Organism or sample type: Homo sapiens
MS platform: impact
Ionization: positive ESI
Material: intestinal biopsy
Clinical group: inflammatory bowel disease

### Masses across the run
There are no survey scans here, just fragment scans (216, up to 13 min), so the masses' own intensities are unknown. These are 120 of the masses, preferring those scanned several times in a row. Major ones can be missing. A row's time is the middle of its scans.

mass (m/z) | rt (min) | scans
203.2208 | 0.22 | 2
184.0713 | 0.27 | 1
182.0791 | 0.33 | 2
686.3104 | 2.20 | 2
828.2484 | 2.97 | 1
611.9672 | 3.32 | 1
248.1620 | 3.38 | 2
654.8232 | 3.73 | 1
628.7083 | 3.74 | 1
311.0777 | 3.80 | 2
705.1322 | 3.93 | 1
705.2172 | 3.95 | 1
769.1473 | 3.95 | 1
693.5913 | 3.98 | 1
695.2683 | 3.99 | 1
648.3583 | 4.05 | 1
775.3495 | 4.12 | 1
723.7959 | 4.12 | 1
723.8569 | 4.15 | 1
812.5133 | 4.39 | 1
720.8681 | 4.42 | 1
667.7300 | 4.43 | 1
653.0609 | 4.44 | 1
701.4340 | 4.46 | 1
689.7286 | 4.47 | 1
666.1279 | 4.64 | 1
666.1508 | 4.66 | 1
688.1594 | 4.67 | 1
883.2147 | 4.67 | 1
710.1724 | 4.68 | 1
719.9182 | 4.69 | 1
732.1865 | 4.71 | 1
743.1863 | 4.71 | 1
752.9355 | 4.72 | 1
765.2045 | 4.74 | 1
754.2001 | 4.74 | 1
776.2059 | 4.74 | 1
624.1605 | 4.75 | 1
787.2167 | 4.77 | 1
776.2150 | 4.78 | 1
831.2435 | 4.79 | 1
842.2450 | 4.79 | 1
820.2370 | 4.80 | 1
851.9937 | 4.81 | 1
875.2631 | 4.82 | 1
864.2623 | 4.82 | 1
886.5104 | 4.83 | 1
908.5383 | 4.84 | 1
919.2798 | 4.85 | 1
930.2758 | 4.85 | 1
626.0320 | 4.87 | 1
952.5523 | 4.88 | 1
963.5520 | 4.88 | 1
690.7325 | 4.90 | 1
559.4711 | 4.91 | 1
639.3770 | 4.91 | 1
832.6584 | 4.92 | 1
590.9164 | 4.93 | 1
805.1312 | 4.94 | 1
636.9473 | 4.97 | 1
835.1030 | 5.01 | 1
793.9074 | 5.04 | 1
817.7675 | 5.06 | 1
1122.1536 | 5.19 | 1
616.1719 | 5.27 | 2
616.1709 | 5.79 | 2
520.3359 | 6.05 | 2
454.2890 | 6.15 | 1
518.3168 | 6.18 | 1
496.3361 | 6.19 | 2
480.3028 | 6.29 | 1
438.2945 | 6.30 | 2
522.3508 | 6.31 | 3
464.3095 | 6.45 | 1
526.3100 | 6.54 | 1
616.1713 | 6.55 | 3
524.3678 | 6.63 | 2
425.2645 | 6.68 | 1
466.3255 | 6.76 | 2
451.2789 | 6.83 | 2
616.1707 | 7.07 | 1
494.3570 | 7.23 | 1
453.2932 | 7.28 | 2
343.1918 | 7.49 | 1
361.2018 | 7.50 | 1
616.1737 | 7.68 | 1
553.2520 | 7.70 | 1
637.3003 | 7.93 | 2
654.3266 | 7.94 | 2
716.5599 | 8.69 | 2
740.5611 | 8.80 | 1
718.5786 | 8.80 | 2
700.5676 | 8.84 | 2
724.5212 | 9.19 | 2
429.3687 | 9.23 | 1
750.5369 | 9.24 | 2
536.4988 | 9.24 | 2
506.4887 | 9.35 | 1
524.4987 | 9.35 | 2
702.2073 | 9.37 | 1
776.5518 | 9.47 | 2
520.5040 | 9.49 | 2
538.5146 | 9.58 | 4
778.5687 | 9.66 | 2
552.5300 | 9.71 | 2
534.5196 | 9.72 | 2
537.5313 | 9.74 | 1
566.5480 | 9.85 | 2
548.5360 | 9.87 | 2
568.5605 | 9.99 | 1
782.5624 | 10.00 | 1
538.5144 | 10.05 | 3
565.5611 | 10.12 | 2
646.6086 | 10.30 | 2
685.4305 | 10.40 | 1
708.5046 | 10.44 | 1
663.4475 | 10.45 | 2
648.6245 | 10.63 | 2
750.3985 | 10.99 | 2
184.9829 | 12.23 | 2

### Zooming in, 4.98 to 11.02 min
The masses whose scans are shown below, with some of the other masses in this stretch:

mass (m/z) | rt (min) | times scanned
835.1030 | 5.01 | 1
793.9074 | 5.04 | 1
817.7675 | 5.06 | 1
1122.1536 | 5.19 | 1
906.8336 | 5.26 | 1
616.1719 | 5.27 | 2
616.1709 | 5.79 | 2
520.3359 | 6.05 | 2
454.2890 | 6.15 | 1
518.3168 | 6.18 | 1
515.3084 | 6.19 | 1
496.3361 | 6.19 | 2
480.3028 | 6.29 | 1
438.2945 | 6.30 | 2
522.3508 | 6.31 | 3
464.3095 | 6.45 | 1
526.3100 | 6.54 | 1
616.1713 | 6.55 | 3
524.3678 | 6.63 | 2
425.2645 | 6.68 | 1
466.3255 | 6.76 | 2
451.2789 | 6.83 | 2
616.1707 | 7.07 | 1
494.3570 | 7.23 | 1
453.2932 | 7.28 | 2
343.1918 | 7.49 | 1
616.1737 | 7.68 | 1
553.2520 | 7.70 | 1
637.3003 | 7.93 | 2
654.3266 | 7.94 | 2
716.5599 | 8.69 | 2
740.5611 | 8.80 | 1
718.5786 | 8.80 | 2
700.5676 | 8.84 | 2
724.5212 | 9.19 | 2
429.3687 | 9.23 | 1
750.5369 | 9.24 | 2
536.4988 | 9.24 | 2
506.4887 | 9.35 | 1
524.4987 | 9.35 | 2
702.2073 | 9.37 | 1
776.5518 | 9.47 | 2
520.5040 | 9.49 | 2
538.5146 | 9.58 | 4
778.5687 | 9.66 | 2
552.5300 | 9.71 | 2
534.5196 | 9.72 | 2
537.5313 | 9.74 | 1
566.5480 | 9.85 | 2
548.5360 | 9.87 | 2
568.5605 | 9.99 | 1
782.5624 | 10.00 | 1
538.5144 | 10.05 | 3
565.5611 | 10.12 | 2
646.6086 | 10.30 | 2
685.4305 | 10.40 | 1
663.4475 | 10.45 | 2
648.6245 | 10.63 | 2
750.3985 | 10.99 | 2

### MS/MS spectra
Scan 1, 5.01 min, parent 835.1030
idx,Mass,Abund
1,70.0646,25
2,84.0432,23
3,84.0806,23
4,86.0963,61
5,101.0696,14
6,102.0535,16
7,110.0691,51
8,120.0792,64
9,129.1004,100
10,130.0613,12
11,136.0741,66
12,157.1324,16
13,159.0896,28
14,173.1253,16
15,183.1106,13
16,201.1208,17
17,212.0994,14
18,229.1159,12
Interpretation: Low-mass fragments fit 159.0896 C10H11N2+, 157.1324 C8H17N2O+, 102.0535 C4H8NO2+, 101.0696 C4H9N2O+, 84.0806 C5H10N+, 84.0432 C4H6NO+, 70.0646 C4H8N+. No confident formula. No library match.

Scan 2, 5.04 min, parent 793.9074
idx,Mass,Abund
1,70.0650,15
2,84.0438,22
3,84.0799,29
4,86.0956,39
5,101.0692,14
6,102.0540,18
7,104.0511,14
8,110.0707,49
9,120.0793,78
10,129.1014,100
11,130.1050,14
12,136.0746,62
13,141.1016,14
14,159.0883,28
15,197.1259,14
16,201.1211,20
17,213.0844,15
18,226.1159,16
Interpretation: Low-mass fragments fit 102.0540 C4H8NO2+, 101.0692 C4H9N2O+, 86.0956 C5H12N+, 84.0799 C5H10N+, 84.0438 C4H6NO+, 70.0650 C4H8N+. No confident formula. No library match.

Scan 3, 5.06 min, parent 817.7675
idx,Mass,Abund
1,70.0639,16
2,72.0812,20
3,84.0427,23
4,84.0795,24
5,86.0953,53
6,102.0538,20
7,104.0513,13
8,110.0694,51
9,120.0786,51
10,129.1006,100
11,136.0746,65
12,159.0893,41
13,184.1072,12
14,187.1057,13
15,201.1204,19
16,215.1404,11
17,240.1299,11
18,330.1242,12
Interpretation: Low-mass fragments fit 110.0694 C5H8N3+, 102.0538 C4H8NO2+, 86.0953 C5H12N+, 84.0795 C5H10N+, 70.0639 C4H8N+. No confident formula. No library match.

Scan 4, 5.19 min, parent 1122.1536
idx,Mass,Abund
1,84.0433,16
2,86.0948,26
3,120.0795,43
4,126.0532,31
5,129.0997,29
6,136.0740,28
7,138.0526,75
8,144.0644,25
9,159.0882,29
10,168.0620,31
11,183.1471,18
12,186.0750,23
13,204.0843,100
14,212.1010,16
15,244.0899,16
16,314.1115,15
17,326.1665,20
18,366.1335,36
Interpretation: Low-mass fragments fit 144.0644 C6H10NO3+, 84.0433 C4H6NO+. No confident formula. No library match.

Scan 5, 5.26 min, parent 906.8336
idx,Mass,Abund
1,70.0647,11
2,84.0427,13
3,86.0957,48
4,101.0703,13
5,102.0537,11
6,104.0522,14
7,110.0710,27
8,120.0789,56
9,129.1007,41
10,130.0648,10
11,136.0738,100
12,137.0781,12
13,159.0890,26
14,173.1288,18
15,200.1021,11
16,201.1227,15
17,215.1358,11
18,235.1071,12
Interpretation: Low-mass fragments fit 102.0537 C4H8NO2+, 101.0703 C4H9N2O+, 86.0957 C5H12N+, 70.0647 C4H8N+. No confident formula. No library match.

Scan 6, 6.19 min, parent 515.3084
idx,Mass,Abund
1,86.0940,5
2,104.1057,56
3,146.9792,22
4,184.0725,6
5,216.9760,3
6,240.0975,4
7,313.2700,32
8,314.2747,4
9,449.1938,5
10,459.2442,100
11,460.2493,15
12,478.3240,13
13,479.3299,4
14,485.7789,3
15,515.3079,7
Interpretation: Precursor loses C4H8 to 459.2442. Low-mass fragments fit 104.1057 C5H14NO+. No confident formula. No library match.

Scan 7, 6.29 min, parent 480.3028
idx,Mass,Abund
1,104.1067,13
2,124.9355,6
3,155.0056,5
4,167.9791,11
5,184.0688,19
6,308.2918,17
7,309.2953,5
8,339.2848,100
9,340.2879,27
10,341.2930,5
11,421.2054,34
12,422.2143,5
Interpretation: Best ion formula, uncertain: C23H47NO7P+. This scan alone may not settle the call. Confidence 0.80.
Peaks: 104.1067 C5H14NO+ | 308.2918 C20H38NO+ (C3H9O6P lost) | 339.2848 C21H39O3+ (C2H8NO4P lost)

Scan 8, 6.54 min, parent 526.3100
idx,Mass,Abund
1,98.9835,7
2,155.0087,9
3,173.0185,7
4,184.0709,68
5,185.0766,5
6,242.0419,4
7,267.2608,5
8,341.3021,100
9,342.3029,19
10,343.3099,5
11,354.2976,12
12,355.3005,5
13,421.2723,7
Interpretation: A weak lead: LPS 18:0, C24H48NO9P, [M+H]+. Confidence 0.57.
Peaks: 98.9835 H4O4P+ | 155.0087 C3H8O5P+ | 173.0185 C3H10O6P+ | 184.0709 C5H15NO4P+ | 341.3021 C21H41O3+ (C3H8NO6P lost) | 354.2976 C21H40NO3+ (C3H9O6P lost)

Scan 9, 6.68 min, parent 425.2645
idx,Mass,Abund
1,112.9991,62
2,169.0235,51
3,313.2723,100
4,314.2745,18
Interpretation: Ion formula C20H42O7P+; adduct and structure open.

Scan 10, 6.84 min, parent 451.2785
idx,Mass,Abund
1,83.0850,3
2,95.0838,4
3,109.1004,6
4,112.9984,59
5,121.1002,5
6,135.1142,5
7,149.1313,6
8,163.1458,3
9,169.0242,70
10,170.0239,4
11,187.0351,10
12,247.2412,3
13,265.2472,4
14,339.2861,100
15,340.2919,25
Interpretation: [M+H]+ of C22H43O7P; a weak lead is CCCCCCCCC=CCCCCCCCC(=O)OCC(O)COP(=O)(O)OC or something close to it. Confidence 0.66. Class: Glycerophospholipids.
Peaks: 95.0838 C7H11+ | 109.1004 C8H13+ | 112.9984 CH6O4P+ | 121.1002 C9H13+ | 149.1313 C11H17+ | 169.0242 C4H10O5P+ | 187.0351 C4H12O6P+ | 339.2861 C21H39O3+ (CH5O4P lost)

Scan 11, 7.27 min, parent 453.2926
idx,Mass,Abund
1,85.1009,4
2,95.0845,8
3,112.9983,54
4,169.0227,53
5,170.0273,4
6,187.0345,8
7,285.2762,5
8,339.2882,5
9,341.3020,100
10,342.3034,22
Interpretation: [M+H]+ of C22H45O7P; a weak lead is CCCCCCCCCCCCCCCCCC(=O)OCC(O)COP(=O)(O)OC or something close to it. Confidence 0.67. Class: Glycerophospholipids.
Peaks: 95.0845 C7H11+ | 112.9983 CH6O4P+ | 187.0345 C4H12O6P+ | 285.2762 C18H37O2+ (C4H9O5P lost) | 341.3020 C21H41O3+ (CH5O4P lost)

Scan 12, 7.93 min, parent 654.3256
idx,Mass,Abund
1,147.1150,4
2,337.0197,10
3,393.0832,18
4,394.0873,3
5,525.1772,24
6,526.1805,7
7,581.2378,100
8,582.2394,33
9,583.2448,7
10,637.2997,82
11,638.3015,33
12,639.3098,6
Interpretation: Best ion formula, uncertain: C33H54NO8P2+. The call may need more than this one scan. Confidence 0.53.
Possible structures for C33H50O8P2 [M+NH4]+ (probability): CC(C)(C)c1ccc(OP2(=O)OCC3(CO2)COP(=O)(Oc2ccc(C(C)(C)C)cc2C(C)(C)C)OC3)c(C(C)(C)C)c1 (0.25) | none of these (0.75)
Peaks: 337.0197 C11H15O8P2+ | 393.0832 C15H23O8P2+ | 581.2378 C29H43O8P2+ (C4H11N lost) | 637.2997 C33H51O8P2+ (NH3 lost)

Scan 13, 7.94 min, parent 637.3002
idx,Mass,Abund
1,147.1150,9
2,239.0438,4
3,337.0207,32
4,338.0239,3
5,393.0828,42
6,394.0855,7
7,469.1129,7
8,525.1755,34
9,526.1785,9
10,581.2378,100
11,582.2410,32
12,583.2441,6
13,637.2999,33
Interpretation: Best ion formula, uncertain: C33H51O8P2+. Confidence 0.58.
Possible structures for C33H50O8P2 [M+H]+ (probability): CC(C)(C)c1ccc(OP2(=O)OCC3(CO2)COP(=O)(Oc2ccc(C(C)(C)C)cc2C(C)(C)C)OC3)c(C(C)(C)C)c1 (0.47) | none of these (0.53)
Peaks: 147.1150 C11H15+ | 239.0438 C11H12O4P+ | 337.0207 C11H15O8P2+ | 393.0828 C15H23O8P2+ | 469.1129 C21H27O8P2+ (C12H24 lost) | 525.1755 C25H35O8P2+ (C8H16 lost) | 581.2378 C29H43O8P2+ (C4H8 lost) | 637.2999 C33H51O8P2+ precursor

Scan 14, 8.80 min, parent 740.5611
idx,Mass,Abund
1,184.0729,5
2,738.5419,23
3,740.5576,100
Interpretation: Ion formula C40H79NNaO9+; adduct and structure open. Another ion of the same compound would help confirm this.

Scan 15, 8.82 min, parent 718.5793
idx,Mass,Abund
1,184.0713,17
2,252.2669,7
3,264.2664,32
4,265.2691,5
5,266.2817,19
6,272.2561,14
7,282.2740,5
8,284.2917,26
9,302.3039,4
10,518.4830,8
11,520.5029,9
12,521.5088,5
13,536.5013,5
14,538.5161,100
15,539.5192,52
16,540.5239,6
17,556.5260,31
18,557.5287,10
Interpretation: Likely the lipid HexCer 34:0;O3 (C40H79NO9, [M+H]+). Confidence 0.77.
Peaks: 252.2669 C17H34N+ | 264.2664 C18H34N+ | 266.2817 C18H36N+ | 272.2561 C16H34NO2+ | 284.2917 C18H38NO+ | 520.5029 C34H66NO2+ (C6H14O7 lost) | 538.5161 C34H68NO3+ (C6H12O6 lost) | 556.5260 C34H70NO4+ (C6H10O5 lost)

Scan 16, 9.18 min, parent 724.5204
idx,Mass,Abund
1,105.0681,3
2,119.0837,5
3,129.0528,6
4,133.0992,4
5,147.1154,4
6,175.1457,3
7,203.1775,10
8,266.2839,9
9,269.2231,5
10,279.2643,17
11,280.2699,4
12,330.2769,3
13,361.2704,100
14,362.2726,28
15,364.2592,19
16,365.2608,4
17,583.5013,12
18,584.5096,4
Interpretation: A weak lead: PE O-36:5, C41H74NO7P, [M+H]+. Confidence 0.55.
Peaks: 119.0837 C9H11+ | 129.0528 C6H9O3+ | 203.1775 C15H23+ | 269.2231 C20H29+ | 279.2643 C19H35O+ | 361.2704 C23H37O3+ | 364.2592 C25H34NO+ | 583.5013 C39H67O3+ (C2H8NO4P lost) | 584.5096 C35H71NO3P+ (C6H4O4 lost)

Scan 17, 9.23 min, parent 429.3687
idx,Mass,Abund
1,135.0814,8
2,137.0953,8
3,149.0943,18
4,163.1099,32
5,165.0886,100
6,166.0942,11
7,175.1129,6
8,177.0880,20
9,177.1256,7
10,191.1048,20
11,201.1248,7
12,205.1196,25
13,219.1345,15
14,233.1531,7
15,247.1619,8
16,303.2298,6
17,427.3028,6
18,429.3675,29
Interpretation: Ion formula C29H49O2+; adduct and structure open. Confidence 0.98. Class: Prenol lipids.
Possible structures for C29H48O2 [M+H]+ (probability): Cc1c(C)c2c(c(C)c1O)CCC(C)(C=CCC(C)CCCC(C)CCCC(C)C)O2 (0.26) | none of these (0.74)
Peaks: 137.0953 C9H13O+ | 149.0943 C10H13O+ | 163.1099 C11H15O+ | 165.0886 C10H13O2+ | 177.1256 C12H17O+ | 191.1048 C12H15O2+ | 201.1248 C14H17O+ | 205.1196 C13H17O2+ | 303.2298 C20H31O2+ (C9H18 lost) | 429.3675 C29H49O2+ precursor

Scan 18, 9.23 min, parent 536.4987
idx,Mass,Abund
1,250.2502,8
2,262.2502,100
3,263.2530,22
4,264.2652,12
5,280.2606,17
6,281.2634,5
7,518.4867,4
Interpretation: A weak lead: Cer 34:2;O2, C34H65NO3, [M+H]+. Confidence 0.54.
Peaks: 250.2502 C17H32N+ | 262.2502 C18H32N+ | 264.2652 C18H34N+ | 280.2606 C18H34NO+

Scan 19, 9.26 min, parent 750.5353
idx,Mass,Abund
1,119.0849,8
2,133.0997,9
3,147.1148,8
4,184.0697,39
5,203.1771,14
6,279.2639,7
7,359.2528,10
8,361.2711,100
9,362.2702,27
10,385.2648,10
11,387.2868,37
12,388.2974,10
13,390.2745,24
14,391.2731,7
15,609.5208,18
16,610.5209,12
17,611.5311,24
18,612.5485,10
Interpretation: Ion formula C43H77NO7P+; adduct and structure open. Confidence 1.00. Class: Glycerophospholipids.
Peaks: 119.0849 C9H11+ | 133.0997 C10H13+ | 147.1148 C11H15+ | 203.1771 C15H23+ | 359.2528 C23H35O3+ | 361.2711 C23H37O3+ | 387.2868 C25H39O3+ | 388.2974 C28H38N+ | 390.2745 C27H36NO+ | 611.5311 C41H71O3+ (C2H6NO4P lost)

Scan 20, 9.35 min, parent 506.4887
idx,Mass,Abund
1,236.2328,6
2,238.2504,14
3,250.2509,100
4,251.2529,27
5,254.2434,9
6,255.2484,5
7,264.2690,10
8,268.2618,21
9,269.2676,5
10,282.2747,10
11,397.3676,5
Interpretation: C33H64NO2+; most likely C33H65NO3 as [M+H-H2O]+. No structure assigned. Confidence 0.99. Class: Sphingolipids.
Peaks: 238.2504 C16H32N+ | 250.2509 C17H32N+ | 268.2618 C17H34NO+

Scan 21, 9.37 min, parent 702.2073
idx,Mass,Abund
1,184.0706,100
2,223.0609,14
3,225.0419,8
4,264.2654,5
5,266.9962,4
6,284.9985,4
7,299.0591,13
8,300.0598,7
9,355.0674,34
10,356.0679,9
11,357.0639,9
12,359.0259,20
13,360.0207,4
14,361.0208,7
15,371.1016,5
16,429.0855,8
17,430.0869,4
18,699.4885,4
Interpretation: Likely siloxane background ion. Confidence 0.95.

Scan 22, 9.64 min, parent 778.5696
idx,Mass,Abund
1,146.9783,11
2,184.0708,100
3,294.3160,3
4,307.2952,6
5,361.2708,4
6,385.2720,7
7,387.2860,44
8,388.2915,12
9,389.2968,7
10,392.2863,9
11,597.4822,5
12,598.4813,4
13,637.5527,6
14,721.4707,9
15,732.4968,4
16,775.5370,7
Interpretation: Ion formula C45H81NO7P+; adduct and structure open. Confidence 0.98. Class: Glycerophospholipids.
Peaks: 184.0708 C5H15NO4P+ | 307.2952 C21H39O+ | 361.2708 C23H37O3+ | 387.2860 C25H39O3+ | 597.4822 C39H65O4+ (C6H16NO3P lost)

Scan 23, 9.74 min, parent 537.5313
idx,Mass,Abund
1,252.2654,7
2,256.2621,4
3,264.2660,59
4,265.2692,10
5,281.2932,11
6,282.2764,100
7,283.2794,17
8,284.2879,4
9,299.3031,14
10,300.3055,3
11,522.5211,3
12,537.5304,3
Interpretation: Best ion formula, uncertain: C34H69N2O2+. Confidence 0.63.
Possible structures for C34H68N2O2 [M+H]+ (probability): N-[2-(hexadecanoylamino)ethyl]hexadecanamide, CCCCCCCCCCCCCCCC(=O)NCCNC(=O)CCCCCCCCCCCCCCC (0.33) | N-(2-aminoethyl)-N-hexadecanoylhexadecanamide, CCCCCCCCCCCCCCCC(=O)N(CCN)C(=O)CCCCCCCCCCCCCCC (0.04) | none of these (0.63)
Peaks: 252.2654 C17H34N+ | 264.2660 C18H34N+ | 281.2932 C18H37N2+ | 282.2764 C18H36NO+ | 299.3031 C18H39N2O+ | 537.5304 C34H69N2O2+ precursor

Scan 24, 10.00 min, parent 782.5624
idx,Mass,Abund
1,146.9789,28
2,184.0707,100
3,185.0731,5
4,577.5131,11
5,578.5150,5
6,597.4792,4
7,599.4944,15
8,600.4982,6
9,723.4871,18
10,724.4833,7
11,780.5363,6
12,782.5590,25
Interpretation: Ion formula C42H82NNaO8P+; adduct and structure open. Confidence 0.97. Class: Glycerophospholipids.
Peaks: 723.4871 C39H73NaO8P+ (C3H9N lost) | 724.4833 C38H72NNaO8P+ (C4H10 lost) | 782.5590 C42H82NNaO8P+ precursor

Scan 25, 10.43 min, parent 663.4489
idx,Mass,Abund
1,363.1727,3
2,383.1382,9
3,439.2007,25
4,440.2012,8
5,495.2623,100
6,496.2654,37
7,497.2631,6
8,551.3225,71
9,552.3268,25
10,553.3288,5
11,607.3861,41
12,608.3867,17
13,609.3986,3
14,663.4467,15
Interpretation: Ion formula C42H64O4P+; adduct and structure open. Confidence 0.95. Class: Organic phosphoric acids and derivatives.
Peaks: 383.1382 C22H24O4P+ | 495.2623 C30H40O4P+ (C12H24 lost) | 551.3225 C34H48O4P+ (C8H16 lost) | 607.3861 C38H56O4P+ (C4H8 lost) | 663.4467 C42H64O4P+ precursor

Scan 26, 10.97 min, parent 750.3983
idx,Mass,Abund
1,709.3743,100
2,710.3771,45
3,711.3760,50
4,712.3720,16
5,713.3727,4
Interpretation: Tentative formulas, best first: C37H61NNaO13+ 0.21. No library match.

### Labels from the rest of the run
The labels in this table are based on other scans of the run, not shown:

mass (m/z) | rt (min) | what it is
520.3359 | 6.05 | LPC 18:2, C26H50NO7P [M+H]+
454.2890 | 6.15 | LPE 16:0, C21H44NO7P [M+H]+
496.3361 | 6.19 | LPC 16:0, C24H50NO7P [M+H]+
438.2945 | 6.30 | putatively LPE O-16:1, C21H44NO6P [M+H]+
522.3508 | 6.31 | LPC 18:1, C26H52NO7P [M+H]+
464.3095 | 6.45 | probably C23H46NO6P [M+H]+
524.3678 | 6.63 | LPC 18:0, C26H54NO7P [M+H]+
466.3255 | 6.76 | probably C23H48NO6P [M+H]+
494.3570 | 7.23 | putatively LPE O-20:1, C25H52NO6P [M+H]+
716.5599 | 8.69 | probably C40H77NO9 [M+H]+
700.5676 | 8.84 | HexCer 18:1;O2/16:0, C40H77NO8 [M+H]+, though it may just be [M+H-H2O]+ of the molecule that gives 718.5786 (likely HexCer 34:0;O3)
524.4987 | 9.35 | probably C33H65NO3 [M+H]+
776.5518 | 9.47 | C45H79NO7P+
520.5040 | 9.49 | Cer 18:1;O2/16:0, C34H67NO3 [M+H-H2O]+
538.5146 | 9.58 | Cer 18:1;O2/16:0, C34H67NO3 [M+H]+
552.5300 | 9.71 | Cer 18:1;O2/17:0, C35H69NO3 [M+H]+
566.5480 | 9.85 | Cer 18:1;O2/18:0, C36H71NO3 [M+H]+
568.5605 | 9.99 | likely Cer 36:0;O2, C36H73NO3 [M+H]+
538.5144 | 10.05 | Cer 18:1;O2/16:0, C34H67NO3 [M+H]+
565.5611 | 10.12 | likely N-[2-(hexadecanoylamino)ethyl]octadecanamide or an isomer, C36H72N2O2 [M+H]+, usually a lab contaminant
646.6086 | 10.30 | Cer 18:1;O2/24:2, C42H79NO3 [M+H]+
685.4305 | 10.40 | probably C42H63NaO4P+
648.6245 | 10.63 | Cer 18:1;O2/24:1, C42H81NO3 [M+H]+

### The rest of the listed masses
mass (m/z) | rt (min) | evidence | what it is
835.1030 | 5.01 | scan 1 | not assigned
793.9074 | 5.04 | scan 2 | not assigned
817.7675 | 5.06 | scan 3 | not assigned
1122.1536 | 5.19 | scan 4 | not assigned
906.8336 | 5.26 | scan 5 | not assigned
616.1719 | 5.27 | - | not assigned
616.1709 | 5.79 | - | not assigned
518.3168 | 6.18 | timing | probably [M+Na]+ of the molecule that gives 496.3361 (LPC 16:0)
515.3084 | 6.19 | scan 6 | not assigned
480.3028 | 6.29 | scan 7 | tentatively C23H47NO7P+
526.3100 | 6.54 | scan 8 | tentatively LPS 18:0, C24H48NO9P [M+H]+
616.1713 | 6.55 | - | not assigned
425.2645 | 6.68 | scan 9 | probably C20H42O7P+
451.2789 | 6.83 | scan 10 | tentatively CCCCCCCCC=CCCCCCCCC(=O)OCC(O)COP(=O)(O)OC or an isomer, C22H43O7P [M+H]+
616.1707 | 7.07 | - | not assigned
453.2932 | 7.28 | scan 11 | tentatively CCCCCCCCCCCCCCCCCC(=O)OCC(O)COP(=O)(O)OC or an isomer, C22H45O7P [M+H]+
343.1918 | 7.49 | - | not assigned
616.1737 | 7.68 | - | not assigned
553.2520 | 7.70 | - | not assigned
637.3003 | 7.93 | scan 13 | tentatively C33H51O8P2+
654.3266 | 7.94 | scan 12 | tentatively C33H54NO8P2+
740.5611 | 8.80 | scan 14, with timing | probably [M+Na]+ of the molecule that gives 718.5786 (likely HexCer 34:0;O3)
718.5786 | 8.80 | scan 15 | likely HexCer 34:0;O3, C40H79NO9 [M+H]+
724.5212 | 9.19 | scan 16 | tentatively PE O-36:5, C41H74NO7P [M+H]+
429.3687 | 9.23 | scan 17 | C29H49O2+
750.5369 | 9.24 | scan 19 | C43H77NO7P+
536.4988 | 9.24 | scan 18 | tentatively Cer 34:2;O2, C34H65NO3 [M+H]+
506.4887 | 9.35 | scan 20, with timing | probably [M+H-H2O]+ of the molecule that gives 524.4987 (C33H65NO3)
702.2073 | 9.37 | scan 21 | probably a siloxane background ion
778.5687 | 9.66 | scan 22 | C45H81NO7P+
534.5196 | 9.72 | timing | probably [M+H-H2O]+ of the molecule that gives 552.5300 (Cer 18:1;O2/17:0)
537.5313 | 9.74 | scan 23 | tentatively C34H69N2O2+
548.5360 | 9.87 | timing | probably [M+H-H2O]+ of the molecule that gives 566.5480 (Cer 18:1;O2/18:0)
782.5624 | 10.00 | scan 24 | C42H82NNaO8P+
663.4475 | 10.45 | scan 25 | C42H64O4P+
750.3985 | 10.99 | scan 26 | not assigned

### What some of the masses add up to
- At 6.19 min, 2 masses probably come from one molecule, LPC 16:0 (C24H50NO7P): 496.3361 [M+H]+ and 518.3168 [M+Na]+.
- At 8.80 min, 2 masses probably come from one molecule, likely HexCer 34:0;O3 (C40H79NO9): 718.5786 [M+H]+ and 740.5611 [M+Na]+.
- At 9.35 min, 2 masses probably come from one molecule, C33H65NO3: 524.4987 [M+H]+ and 506.4887 [M+H-H2O]+.
- At 9.71 min, 2 masses probably come from one molecule, Cer 18:1;O2/17:0 (C35H69NO3): 552.5300 [M+H]+ and 534.5196 [M+H-H2O]+.
- At 9.85 min, 2 masses probably come from one molecule, Cer 18:1;O2/18:0 (C36H71NO3): 566.5480 [M+H]+ and 548.5360 [M+H-H2O]+.